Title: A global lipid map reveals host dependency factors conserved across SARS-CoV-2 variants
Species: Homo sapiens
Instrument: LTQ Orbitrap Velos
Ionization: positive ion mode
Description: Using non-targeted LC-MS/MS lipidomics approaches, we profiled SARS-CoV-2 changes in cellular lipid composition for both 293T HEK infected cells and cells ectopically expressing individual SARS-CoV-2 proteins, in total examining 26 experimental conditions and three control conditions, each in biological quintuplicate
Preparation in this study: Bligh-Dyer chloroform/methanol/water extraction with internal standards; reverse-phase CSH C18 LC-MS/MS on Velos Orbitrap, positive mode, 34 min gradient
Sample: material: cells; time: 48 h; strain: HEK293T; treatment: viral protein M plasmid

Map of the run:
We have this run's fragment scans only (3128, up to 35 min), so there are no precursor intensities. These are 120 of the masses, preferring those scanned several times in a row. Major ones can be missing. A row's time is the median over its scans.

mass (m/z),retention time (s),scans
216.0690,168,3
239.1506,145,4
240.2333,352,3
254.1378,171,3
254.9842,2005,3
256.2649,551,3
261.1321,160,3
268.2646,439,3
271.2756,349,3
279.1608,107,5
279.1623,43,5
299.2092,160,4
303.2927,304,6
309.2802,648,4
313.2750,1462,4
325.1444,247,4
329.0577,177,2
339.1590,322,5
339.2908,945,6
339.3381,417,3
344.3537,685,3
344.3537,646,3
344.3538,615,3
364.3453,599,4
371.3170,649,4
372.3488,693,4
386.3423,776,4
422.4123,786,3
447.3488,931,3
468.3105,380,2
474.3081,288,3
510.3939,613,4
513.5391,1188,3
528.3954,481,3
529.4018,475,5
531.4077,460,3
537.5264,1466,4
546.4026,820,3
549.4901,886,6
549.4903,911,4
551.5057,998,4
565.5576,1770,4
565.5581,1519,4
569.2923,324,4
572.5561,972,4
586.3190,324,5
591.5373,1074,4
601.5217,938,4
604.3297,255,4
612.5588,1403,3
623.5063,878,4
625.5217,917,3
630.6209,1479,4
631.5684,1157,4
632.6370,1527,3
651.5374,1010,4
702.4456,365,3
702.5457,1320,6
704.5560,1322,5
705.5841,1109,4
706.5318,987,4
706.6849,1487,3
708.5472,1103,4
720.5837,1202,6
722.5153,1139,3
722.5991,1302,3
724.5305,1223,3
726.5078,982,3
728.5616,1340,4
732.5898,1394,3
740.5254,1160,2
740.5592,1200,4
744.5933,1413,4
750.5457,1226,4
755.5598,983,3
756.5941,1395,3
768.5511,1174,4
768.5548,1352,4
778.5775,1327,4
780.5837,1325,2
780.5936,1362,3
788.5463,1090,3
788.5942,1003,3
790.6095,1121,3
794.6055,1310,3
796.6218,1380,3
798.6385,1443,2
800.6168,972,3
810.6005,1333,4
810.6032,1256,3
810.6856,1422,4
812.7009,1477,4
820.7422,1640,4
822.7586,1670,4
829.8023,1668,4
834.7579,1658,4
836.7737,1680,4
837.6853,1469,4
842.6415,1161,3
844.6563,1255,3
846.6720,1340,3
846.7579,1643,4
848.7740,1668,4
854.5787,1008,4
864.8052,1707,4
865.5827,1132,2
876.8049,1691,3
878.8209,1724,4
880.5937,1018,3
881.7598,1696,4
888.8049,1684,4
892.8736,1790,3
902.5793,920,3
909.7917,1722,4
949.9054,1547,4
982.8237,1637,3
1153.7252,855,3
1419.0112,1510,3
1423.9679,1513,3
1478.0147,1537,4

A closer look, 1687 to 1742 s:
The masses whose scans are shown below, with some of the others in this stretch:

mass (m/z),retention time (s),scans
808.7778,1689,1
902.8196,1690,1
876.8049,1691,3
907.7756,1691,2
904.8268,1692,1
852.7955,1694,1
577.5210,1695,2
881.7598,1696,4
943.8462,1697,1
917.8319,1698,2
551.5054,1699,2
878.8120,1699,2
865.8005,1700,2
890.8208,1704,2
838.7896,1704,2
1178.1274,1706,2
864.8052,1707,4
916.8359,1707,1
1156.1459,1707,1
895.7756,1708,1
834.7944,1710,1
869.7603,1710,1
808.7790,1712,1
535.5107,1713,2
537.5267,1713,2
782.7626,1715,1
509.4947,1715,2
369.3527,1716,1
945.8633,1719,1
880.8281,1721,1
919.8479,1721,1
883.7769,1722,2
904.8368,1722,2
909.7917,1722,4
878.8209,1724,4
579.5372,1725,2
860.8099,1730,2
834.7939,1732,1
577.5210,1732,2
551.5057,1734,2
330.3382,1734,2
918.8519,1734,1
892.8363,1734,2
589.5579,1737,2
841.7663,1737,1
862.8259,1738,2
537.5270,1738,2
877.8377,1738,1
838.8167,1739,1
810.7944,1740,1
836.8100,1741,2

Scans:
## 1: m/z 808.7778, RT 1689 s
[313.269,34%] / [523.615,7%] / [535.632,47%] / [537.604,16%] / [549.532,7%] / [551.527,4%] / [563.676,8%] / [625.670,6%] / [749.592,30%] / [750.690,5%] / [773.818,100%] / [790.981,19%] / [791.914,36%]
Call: Tentative composition C51H102NO5+. Some main peaks are unassigned, so the spectrum may be mixed.

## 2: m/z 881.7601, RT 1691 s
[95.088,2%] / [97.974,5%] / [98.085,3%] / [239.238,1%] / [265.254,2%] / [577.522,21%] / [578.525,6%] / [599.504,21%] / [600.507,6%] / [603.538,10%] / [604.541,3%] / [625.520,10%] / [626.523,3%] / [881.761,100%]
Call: Likely formula C55H102O6 ([M+Na]+, ion C55H102NaO6+). Estimated probability 0.93. Likely class: Glycerolipids.
Assigned peaks:
881.761 = C55H102NaO6+ precursor
625.520 = C39H70NaO4+
603.538 = C39H71O4+
577.522 = C37H69O4+
265.254 = C18H33O+
239.238 = C16H31O+

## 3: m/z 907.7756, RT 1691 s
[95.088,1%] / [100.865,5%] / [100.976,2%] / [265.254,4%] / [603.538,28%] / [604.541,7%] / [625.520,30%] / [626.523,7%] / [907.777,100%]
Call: C57H104O6, [M+Na]+: TG 54:3 or an isomer (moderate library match). Belongs to triacylglycerol.
Assigned peaks:
907.777 = C57H104NaO6+ precursor
603.538 = C39H71O4+
265.254 = C18H33O+

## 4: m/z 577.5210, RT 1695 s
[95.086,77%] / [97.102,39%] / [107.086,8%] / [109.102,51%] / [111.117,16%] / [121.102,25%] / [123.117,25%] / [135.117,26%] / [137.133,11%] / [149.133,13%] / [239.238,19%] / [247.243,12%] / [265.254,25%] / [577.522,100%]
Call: Composition C37H69O4+; not identified further. Estimated probability 1.00. Likely class: Glycerolipids.
Assigned peaks:
577.522 = C37H69O4+ precursor
265.254 = C18H33O+
247.243 = C18H31+
239.238 = C16H31O+
149.133 = C11H17+
137.133 = C10H17+
135.117 = C10H15+
123.117 = C9H15+
121.102 = C9H13+
111.117 = C8H15+
109.102 = C8H13+
107.086 = C8H11+
97.102 = C7H13+
95.086 = C7H11+

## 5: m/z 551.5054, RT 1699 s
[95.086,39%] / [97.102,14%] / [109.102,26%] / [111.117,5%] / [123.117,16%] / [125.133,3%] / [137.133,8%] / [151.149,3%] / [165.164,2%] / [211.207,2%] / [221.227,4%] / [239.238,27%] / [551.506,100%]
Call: Composition C35H67O4+; not identified further. Estimated probability 1.00. Likely class: Glycerolipids.
Assigned peaks:
551.506 = C35H67O4+ precursor
239.238 = C16H31O+
221.227 = C16H29+
211.207 = C14H27O+
165.164 = C12H21+
151.149 = C11H19+
137.133 = C10H17+
125.133 = C9H17+
123.117 = C9H15+
111.117 = C8H15+
109.102 = C8H13+
97.102 = C7H13+
95.086 = C7H11+

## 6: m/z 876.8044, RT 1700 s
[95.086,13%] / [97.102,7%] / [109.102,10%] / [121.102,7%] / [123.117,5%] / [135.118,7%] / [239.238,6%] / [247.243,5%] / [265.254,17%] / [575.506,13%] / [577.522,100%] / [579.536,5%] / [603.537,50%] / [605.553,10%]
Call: Elutes with scan 2, and the two masses fit one molecule, C55H102O6, as [M+Na]+ there and [M+NH4]+ here. Lipid: TG 52:2 (C55H102O6, [M+NH4]+). Only the total of carbons and double bonds is known.
Assigned peaks:
605.553 = C39H73O4+
603.537 = C39H71O4+
579.536 = C37H71O4+
577.522 = C37H69O4+
575.506 = C37H67O4+
265.254 = C18H33O+
247.243 = C18H31+
239.238 = C16H31O+
135.118 = C10H15+
123.117 = C9H15+
121.102 = C9H13+
109.102 = C8H13+
97.102 = C7H13+
95.086 = C7H11+

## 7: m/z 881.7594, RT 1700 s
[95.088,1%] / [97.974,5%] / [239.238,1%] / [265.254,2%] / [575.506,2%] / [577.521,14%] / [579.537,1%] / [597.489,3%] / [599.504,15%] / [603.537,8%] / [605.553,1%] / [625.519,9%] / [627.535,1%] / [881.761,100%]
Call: Appears at about the same time as scan 6, and together they fit one molecule, C55H102O6, as [M+NH4]+ there and [M+Na]+ here. So this ion is probably C55H102NaO6+.
Assigned peaks:
881.761 = C55H102NaO6+ precursor
627.535 = C39H72NaO4+
625.519 = C39H70NaO4+
599.504 = C37H68NaO4+
597.489 = C37H66NaO4+
265.254 = C18H33O+
239.238 = C16H31O+

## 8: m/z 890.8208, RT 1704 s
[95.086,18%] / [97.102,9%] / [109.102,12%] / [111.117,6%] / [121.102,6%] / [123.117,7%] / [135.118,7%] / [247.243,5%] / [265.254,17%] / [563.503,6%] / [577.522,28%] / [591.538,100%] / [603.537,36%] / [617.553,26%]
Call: Lipid: TG 53:2 (C56H104O6, [M+NH4]+).
Assigned peaks:
617.553 = C40H73O4+
603.537 = C39H71O4+
591.538 = C38H71O4+
577.522 = C37H69O4+
265.254 = C18H33O+
247.243 = C18H31+
135.118 = C10H15+
123.117 = C9H15+
121.102 = C9H13+
111.117 = C8H15+
109.102 = C8H13+
97.102 = C7H13+
95.086 = C7H11+

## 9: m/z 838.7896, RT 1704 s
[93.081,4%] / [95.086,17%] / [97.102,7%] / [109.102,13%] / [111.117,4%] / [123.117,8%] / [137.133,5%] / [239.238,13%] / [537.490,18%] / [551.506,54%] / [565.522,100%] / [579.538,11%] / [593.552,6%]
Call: Lipid: TG 49:0 (C52H100O6, [M+NH4]+).
Assigned peaks:
593.552 = C38H73O4+
579.538 = C37H71O4+
565.522 = C36H69O4+
551.506 = C35H67O4+
537.490 = C34H65O4+
239.238 = C16H31O+
137.133 = C10H17+
123.117 = C9H15+
111.117 = C8H15+
109.102 = C8H13+
97.102 = C7H13+
95.086 = C7H11+

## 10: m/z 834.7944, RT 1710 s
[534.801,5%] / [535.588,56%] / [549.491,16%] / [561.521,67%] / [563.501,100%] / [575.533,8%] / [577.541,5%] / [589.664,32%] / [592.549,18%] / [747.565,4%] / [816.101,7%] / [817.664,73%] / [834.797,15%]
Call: Tentative composition C53H104NO5+.

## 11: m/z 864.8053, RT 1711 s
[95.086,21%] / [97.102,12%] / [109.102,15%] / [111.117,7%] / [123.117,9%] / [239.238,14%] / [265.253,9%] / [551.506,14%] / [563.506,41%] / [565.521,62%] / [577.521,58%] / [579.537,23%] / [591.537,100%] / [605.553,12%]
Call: Level 3: TG 51:1 | C54H102O6 | [M+NH4]+.
Assigned peaks:
605.553 = C39H73O4+
591.537 = C38H71O4+
579.537 = C37H71O4+
577.521 = C37H69O4+
565.521 = C36H69O4+
563.506 = C36H67O4+
551.506 = C35H67O4+
265.253 = C18H33O+
239.238 = C16H31O+
123.117 = C9H15+
111.117 = C8H15+
109.102 = C8H13+
97.102 = C7H13+
95.086 = C7H11+

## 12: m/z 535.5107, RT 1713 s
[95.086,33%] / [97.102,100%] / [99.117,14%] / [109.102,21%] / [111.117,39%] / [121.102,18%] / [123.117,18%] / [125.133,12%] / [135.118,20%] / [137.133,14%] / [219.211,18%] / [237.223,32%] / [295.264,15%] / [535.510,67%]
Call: Tentative composition C35H67O3+. Estimated probability 0.58.
Assigned peaks:
535.510 = C35H67O3+ precursor
295.264 = C19H35O2+
237.223 = C16H29O+
219.211 = C16H27+
137.133 = C10H17+
135.118 = C10H15+
125.133 = C9H17+
123.117 = C9H15+
121.102 = C9H13+
111.117 = C8H15+
109.102 = C8H13+
99.117 = C7H15+
97.102 = C7H13+
95.086 = C7H11+

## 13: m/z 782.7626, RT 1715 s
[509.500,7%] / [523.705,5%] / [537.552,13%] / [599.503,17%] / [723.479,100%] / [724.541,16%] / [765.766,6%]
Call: Tentative composition C49H100NO5+. Some main peaks are unassigned, so the spectrum may be mixed.

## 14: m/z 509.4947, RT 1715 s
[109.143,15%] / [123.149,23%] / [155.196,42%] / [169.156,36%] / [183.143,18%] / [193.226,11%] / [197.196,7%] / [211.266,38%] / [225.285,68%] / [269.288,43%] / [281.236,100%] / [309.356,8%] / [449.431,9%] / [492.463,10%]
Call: Tentative composition C33H65O3+. This scan alone may not settle the call. Some main peaks are unassigned, so the spectrum may be mixed.

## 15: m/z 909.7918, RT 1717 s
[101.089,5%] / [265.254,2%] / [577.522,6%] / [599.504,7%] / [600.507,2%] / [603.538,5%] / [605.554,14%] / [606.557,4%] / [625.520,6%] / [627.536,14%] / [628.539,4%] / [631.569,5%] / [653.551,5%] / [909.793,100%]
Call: Likely formula C57H106O6 ([M+Na]+, ion C57H106NaO6+). Estimated probability 0.95. Likely class: Glycerolipids.
Assigned peaks:
909.793 = C57H106NaO6+ precursor
653.551 = C41H74NaO4+
631.569 = C41H75O4+
625.520 = C39H70NaO4+
605.554 = C39H73O4+
603.538 = C39H71O4+
577.522 = C37H69O4+
265.254 = C18H33O+

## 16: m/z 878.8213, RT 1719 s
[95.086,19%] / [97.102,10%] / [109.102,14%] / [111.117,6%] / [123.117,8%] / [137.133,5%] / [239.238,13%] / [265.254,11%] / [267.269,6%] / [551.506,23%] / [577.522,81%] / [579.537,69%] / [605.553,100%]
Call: Lipid: TG 52:1 (C55H104O6, [M+NH4]+). Only the total of carbons and double bonds is known.
Assigned peaks:
605.553 = C39H73O4+
579.537 = C37H71O4+
577.522 = C37H69O4+
551.506 = C35H67O4+
267.269 = C18H35O+
265.254 = C18H33O+
239.238 = C16H31O+
137.133 = C10H17+
123.117 = C9H15+
111.117 = C8H15+
109.102 = C8H13+
97.102 = C7H13+
95.086 = C7H11+

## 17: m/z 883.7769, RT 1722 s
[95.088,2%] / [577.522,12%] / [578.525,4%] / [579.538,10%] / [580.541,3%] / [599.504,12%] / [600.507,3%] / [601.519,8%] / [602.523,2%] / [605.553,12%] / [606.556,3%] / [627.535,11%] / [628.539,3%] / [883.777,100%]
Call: Comes out with scan 16, and the two masses fit one molecule, C55H104O6, as [M+NH4]+ there and [M+Na]+ here. That would make the ion C55H104NaO6+.
Assigned peaks:
883.777 = C55H104NaO6+ precursor
627.535 = C39H72NaO4+
605.553 = C39H73O4+
601.519 = C37H70NaO4+
599.504 = C37H68NaO4+
579.538 = C37H71O4+
577.522 = C37H69O4+

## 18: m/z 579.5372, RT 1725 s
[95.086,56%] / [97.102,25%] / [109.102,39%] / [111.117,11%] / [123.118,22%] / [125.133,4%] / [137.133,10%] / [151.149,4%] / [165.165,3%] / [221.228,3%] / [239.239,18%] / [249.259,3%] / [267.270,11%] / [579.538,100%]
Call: Composition C37H71O4+; not identified further. Estimated probability 1.00. Likely class: Glycerolipids.
Assigned peaks:
579.538 = C37H71O4+ precursor
267.270 = C18H35O+
249.259 = C18H33+
239.239 = C16H31O+
221.228 = C16H29+
165.165 = C12H21+
151.149 = C11H19+
137.133 = C10H17+
125.133 = C9H17+
123.118 = C9H15+
111.117 = C8H15+
109.102 = C8H13+
97.102 = C7H13+
95.086 = C7H11+

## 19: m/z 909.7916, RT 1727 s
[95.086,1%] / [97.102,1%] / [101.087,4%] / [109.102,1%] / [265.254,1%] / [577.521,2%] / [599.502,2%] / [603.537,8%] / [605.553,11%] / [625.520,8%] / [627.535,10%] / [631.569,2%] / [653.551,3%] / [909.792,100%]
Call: Likely formula C57H106O6 ([M+Na]+, ion C57H106NaO6+). Estimated probability 0.97.
Assigned peaks:
909.792 = C57H106NaO6+ precursor
653.551 = C41H74NaO4+
631.569 = C41H75O4+
627.535 = C39H72NaO4+
625.520 = C39H70NaO4+
599.502 = C37H68NaO4+
265.254 = C18H33O+
109.102 = C8H13+
97.102 = C7H13+
95.086 = C7H11+

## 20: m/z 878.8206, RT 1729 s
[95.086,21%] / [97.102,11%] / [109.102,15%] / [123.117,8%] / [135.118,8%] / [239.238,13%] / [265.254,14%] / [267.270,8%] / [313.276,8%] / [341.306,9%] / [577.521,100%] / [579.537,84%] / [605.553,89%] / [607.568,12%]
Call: [M+NH4]+ of TG 52:1, C55H104O6 (rule-based lipid annotation).
Assigned peaks:
607.568 = C39H75O4+
605.553 = C39H73O4+
579.537 = C37H71O4+
577.521 = C37H69O4+
341.306 = C21H41O3+
313.276 = C19H37O3+
267.270 = C18H35O+
265.254 = C18H33O+
239.238 = C16H31O+
135.118 = C10H15+
123.117 = C9H15+
109.102 = C8H13+
97.102 = C7H13+
95.086 = C7H11+

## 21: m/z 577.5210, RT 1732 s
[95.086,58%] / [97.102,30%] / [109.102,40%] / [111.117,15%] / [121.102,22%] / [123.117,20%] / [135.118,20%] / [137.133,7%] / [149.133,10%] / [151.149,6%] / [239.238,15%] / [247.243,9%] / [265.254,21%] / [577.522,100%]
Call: Composition C37H69O4+; not identified further. Estimated probability 1.00. Likely class: Glycerolipids.
Assigned peaks:
577.522 = C37H69O4+ precursor
265.254 = C18H33O+
247.243 = C18H31+
239.238 = C16H31O+
151.149 = C11H19+
149.133 = C11H17+
137.133 = C10H17+
135.118 = C10H15+
123.117 = C9H15+
121.102 = C9H13+
111.117 = C8H15+
109.102 = C8H13+
97.102 = C7H13+
95.086 = C7H11+

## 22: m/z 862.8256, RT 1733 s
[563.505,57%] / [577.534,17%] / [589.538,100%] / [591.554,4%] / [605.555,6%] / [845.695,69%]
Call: Tentative composition C55H108NO5+.

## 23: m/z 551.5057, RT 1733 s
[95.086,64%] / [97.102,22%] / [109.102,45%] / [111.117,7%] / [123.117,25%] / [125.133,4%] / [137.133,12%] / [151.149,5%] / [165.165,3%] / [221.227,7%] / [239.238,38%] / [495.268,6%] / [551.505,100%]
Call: Composition C35H67O4+; not identified further. Estimated probability 1.00. Likely class: Glycerolipids.
Assigned peaks:
551.505 = C35H67O4+ precursor
239.238 = C16H31O+
221.227 = C16H29+
165.165 = C12H21+
151.149 = C11H19+
137.133 = C10H17+
125.133 = C9H17+
123.117 = C9H15+
111.117 = C8H15+
109.102 = C8H13+
97.102 = C7H13+
95.086 = C7H11+

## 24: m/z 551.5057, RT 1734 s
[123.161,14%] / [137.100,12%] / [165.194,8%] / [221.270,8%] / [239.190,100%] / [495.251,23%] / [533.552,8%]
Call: Composition C35H67O4+; not identified further. This scan alone may not settle the call.

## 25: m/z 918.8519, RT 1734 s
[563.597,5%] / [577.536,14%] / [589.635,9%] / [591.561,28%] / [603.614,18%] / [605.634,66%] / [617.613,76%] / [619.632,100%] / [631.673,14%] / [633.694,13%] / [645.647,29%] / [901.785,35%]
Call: Composition C58H112NO6+; not identified further.

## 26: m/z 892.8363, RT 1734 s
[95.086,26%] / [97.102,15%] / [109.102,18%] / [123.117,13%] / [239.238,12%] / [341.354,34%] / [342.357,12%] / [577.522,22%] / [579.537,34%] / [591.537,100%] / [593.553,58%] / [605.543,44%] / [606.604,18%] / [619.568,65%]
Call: Lipid: TG 53:1 (C56H106O6, [M+NH4]+). Sum composition; the individual chains are not resolved.
Assigned peaks:
619.568 = C40H75O4+
593.553 = C38H73O4+
591.537 = C38H71O4+
579.537 = C37H71O4+
577.522 = C37H69O4+
239.238 = C16H31O+
123.117 = C9H15+
109.102 = C8H13+
97.102 = C7H13+
95.086 = C7H11+

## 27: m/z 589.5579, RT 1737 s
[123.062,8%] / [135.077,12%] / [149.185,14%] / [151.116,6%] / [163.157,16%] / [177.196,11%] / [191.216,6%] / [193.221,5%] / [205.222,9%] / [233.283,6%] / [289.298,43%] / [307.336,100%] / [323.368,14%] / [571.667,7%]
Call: Tentative composition C39H73O3+. Estimated probability 0.86.
Assigned peaks:
323.368 = C23H47+
307.336 = C22H43+

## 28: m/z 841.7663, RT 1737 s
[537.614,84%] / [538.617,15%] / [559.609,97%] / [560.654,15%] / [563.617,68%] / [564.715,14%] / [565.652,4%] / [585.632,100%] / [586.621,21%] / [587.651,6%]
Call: Tentative composition C53H102NaO5+. Another ion of the same compound would help confirm this.

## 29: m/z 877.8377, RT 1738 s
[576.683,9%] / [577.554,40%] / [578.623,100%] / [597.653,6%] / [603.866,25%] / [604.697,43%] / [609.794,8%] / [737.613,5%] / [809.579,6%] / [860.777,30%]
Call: Tentative composition C55H109N2O5+. Another ion of the same compound would help confirm this.

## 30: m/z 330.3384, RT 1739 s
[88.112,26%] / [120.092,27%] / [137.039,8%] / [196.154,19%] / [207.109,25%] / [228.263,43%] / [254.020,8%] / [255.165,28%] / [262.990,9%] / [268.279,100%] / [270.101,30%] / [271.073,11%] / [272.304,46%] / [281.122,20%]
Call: Composition C20H44NO2+; not identified further. Some main peaks are unassigned, so the spectrum may be mixed.

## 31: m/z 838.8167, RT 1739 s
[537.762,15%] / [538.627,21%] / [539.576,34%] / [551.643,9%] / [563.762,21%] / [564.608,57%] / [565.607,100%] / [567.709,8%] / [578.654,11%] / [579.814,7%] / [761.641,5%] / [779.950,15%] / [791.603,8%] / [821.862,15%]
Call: Tentative composition C53H106NO5+. What was isolated is the M+2 isotope of that ion.

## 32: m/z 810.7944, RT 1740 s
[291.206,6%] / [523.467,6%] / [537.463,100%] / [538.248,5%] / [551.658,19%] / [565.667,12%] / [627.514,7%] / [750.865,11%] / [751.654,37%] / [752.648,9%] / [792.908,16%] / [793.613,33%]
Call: Tentative composition C51H104NO5+. Some main peaks are unassigned, so the spectrum may be mixed.

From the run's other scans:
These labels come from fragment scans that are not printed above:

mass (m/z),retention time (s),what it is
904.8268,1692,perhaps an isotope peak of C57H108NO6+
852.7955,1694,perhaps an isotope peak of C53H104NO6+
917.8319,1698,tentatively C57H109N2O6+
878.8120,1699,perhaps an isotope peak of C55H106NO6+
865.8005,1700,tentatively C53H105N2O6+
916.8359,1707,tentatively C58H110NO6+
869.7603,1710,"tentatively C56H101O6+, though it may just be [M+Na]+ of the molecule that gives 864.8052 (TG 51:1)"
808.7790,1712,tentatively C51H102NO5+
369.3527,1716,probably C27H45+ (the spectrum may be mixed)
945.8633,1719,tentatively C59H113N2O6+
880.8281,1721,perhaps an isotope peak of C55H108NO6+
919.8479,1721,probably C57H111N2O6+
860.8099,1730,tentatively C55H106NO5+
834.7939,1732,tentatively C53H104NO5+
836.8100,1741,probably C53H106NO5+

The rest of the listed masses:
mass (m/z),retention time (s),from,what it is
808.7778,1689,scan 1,tentatively C51H102NO5+ (the spectrum may be mixed)
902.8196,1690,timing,probably [M+NH4]+ of the molecule that gives 907.7756 (tentatively TG 54:3 or an isomer)
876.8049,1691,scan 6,"TG 52:2, C55H102O6 [M+NH4]+"
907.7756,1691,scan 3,"tentatively TG 54:3 or an isomer, C57H104O6 [M+Na]+"
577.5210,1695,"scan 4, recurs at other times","C37H69O4+ (perhaps background, or a peak's tail)"
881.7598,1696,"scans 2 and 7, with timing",probably [M+Na]+ of the molecule that gives 876.8049 (TG 52:2)
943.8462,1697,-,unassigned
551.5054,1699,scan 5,C35H67O4+
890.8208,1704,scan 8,"TG 53:2, C56H104O6 [M+NH4]+"
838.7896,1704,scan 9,"TG 49:0, C52H100O6 [M+NH4]+"
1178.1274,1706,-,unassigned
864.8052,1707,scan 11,"TG 51:1, C54H102O6 [M+NH4]+"
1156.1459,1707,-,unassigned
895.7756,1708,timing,probably [M+Na]+ of the molecule that gives 890.8208 (TG 53:2)
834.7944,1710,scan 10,tentatively C53H104NO5+
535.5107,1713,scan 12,tentatively C35H67O3+
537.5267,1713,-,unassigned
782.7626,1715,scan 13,tentatively C49H100NO5+ (the spectrum may be mixed)
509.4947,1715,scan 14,tentatively C33H65O3+ (the spectrum may be mixed)
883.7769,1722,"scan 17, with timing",probably [M+Na]+ of the molecule that gives 878.8209 (TG 52:1)
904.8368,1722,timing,probably [M+NH4]+ of the molecule that gives 909.7917 (C57H106O6)
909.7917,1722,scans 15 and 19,probably C57H106O6 [M+Na]+
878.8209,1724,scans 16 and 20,"TG 52:1, C55H104O6 [M+NH4]+"
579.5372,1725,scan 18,C37H71O4+
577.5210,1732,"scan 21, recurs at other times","C37H69O4+ (perhaps background, or a peak's tail)"
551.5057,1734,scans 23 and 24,C35H67O4+
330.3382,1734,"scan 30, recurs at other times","probably C20H44NO2+ (the spectrum may be mixed) (perhaps background, or a peak's tail)"
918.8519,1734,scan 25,probably C58H112NO6+
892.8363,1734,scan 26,"TG 53:1, C56H106O6 [M+NH4]+"
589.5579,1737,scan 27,tentatively C39H73O3+
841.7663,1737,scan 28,tentatively C53H102NaO5+
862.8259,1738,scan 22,tentatively C55H108NO5+
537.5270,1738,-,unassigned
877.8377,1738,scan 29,tentatively C55H109N2O5+
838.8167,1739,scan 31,perhaps an isotope peak of C53H106NO5+
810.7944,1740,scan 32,tentatively C51H104NO5+ (the spectrum may be mixed)

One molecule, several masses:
- At 1691 s, 2 masses probably come from one molecule, TG 52:2 (C55H102O6): 876.8049 [M+NH4]+ and 881.7598 [M+Na]+.
- At 1691 s, 2 masses probably come from one molecule, tentatively TG 54:3 or an isomer (C57H104O6): 907.7756 [M+Na]+ and 902.8196 [M+NH4]+.
- At 1704 s, 2 masses probably come from one molecule, TG 53:2 (C56H104O6): 890.8208 [M+NH4]+ and 895.7756 [M+Na]+.
- At 1722 s, 2 masses probably come from one molecule, C57H106O6: 909.7917 [M+Na]+ and 904.8368 [M+NH4]+.
- At 1724 s, 2 masses probably come from one molecule, TG 52:1 (C55H104O6): 878.8209 [M+NH4]+ and 883.7769 [M+Na]+.